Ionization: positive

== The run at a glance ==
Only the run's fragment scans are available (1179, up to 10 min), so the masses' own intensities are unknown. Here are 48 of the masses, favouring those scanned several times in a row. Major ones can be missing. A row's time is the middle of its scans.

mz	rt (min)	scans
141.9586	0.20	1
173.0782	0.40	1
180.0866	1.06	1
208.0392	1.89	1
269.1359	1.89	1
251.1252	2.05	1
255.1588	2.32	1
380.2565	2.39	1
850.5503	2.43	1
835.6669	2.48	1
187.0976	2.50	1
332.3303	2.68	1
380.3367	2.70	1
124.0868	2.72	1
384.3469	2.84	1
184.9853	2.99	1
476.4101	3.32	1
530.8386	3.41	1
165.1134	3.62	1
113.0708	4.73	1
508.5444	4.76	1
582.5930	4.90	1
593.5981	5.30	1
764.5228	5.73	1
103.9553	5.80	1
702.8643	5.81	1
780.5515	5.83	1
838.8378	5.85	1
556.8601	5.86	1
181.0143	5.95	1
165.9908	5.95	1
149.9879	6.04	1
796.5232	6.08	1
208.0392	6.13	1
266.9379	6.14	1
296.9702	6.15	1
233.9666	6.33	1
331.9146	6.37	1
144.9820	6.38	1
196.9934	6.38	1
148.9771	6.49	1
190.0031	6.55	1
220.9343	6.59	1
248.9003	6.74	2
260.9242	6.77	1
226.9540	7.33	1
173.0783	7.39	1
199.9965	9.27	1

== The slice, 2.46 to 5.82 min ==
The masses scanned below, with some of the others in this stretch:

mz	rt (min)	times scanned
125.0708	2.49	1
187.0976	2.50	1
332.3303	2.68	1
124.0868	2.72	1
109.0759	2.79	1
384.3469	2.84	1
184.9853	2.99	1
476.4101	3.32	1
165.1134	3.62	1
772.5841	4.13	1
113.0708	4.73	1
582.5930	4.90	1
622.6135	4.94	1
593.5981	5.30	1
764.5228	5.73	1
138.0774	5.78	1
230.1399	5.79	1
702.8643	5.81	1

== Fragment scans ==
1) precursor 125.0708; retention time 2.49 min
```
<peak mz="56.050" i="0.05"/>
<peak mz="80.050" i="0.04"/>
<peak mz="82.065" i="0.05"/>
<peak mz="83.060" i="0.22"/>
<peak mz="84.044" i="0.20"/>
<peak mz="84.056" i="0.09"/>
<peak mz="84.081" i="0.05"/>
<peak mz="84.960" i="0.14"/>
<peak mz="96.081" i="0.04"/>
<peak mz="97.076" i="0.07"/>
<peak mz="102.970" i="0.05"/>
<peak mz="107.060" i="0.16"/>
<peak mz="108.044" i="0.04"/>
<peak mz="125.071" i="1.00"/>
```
The ion is C6H9N2O+. (p = 1.00).
Assigned peaks: 125.071 C6H9N2O+ (precursor); 108.044 C6H6NO+ loss of NH3; 107.060 C6H7N2+ loss of H2O; 97.076 C5H9N2+ loss of CO; 84.044 C4H6NO+ loss of C2H3N; 83.060 C4H7N2+ loss of C2H2O; 82.065 C5H8N+ loss of HNCO; 80.050 C5H6N+ loss of CH3NO; 56.050 C3H6N+ loss of C3H3NO

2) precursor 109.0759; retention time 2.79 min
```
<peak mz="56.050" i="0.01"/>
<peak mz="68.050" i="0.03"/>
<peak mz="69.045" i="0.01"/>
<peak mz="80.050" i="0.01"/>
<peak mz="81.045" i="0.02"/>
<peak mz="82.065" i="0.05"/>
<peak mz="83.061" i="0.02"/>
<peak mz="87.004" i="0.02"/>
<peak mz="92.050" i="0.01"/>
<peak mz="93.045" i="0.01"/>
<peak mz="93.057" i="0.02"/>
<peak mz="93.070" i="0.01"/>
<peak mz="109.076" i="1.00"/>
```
The ion is C6H9N2+. (p = 1.00).
Assigned peaks: 109.076 C6H9N2+ (precursor); 93.057 C6H7N+•; 93.045 C5H5N2+ loss of CH4; 92.050 C6H6N+ loss of NH3; 83.061 C4H7N2+ loss of C2H2; 82.065 C5H8N+ loss of HCN; 81.045 C4H5N2+ loss of C2H4; 80.050 C5H6N+ loss of CH3N; 69.045 C3H5N2+ loss of C3H4; 68.050 C4H6N+ loss of C2H3N; 56.050 C3H6N+ loss of C3H3N

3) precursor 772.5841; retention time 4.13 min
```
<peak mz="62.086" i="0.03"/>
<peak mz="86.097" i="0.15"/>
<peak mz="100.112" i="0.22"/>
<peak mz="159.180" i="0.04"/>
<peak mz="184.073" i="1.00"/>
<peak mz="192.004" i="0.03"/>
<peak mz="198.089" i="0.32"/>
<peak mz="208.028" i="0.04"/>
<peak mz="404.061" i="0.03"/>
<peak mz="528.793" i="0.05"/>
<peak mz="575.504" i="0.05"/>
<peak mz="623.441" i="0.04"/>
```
The ion is C43H83NO8P+. (p = 0.99). Class: Glycerophospholipids.
Assigned peaks: 575.504 C37H67O4+; 198.089 C6H17NO4P+; 184.073 C5H15NO4P+; 100.112 C6H14N+; 86.097 C5H12N+

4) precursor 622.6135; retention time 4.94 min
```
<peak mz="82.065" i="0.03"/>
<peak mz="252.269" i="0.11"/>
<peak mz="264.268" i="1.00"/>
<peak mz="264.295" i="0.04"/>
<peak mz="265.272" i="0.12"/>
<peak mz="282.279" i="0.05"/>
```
ceramide; Cer 18:1;O2/22:0; C40H79NO3; [M+H]+. Double-bond positions are not determined.
Assigned peaks: 282.279 C18H36NO+; 264.268 C18H34N+; 252.269 C17H34N+

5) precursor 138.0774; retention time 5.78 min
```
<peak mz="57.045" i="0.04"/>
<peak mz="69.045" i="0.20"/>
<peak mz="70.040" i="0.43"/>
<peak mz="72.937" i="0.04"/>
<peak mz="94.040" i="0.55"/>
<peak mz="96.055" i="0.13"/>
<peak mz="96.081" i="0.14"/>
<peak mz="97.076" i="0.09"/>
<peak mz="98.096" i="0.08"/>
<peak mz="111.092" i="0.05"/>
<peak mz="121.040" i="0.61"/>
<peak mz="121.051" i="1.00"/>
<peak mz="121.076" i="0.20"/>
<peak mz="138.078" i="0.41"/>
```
The ion is C5H8N5+. (p = 1.00).
Assigned peaks: 138.078 C5H8N5+ (precursor); 121.051 C5H5N4+ loss of NH3; 96.055 C4H6N3+ loss of CH2N2; 94.040 C4H4N3+ loss of CH4N2; 69.045 C3H5N2+ loss of C2H3N3; 57.045 C2H5N2+ loss of C3H3N3

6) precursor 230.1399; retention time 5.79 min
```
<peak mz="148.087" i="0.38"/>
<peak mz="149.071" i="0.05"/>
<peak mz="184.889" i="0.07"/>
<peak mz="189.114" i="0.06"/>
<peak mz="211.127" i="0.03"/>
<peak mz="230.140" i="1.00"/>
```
C12H16N5+; most likely C12H15N5 as [M+H]+. No structure assigned. (p = 0.91).
Assigned peaks: 230.140 C12H16N5+ (precursor); 189.114 C10H13N4+ loss of C2H3N; 148.087 C8H10N3+ loss of C4H6N2

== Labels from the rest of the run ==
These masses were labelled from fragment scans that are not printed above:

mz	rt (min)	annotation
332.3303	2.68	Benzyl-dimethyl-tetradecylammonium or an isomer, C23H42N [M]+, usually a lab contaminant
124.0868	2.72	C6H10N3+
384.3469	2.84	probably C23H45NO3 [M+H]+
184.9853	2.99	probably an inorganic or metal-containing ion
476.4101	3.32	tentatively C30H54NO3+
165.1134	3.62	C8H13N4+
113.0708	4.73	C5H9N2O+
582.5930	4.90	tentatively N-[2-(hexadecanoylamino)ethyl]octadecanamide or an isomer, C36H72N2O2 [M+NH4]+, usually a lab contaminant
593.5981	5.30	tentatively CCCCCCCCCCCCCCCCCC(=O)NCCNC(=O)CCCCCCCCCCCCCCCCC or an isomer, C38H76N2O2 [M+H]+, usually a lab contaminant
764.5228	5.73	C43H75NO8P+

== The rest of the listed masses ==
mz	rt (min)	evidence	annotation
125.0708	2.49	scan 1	C6H9N2O+
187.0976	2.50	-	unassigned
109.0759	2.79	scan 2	C6H9N2+
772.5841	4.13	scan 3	C43H83NO8P+
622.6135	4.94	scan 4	Cer 18:1;O2/22:0, C40H79NO3 [M+H]+
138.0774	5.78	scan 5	C5H8N5+
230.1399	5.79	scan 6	probably C12H15N5 [M+H]+
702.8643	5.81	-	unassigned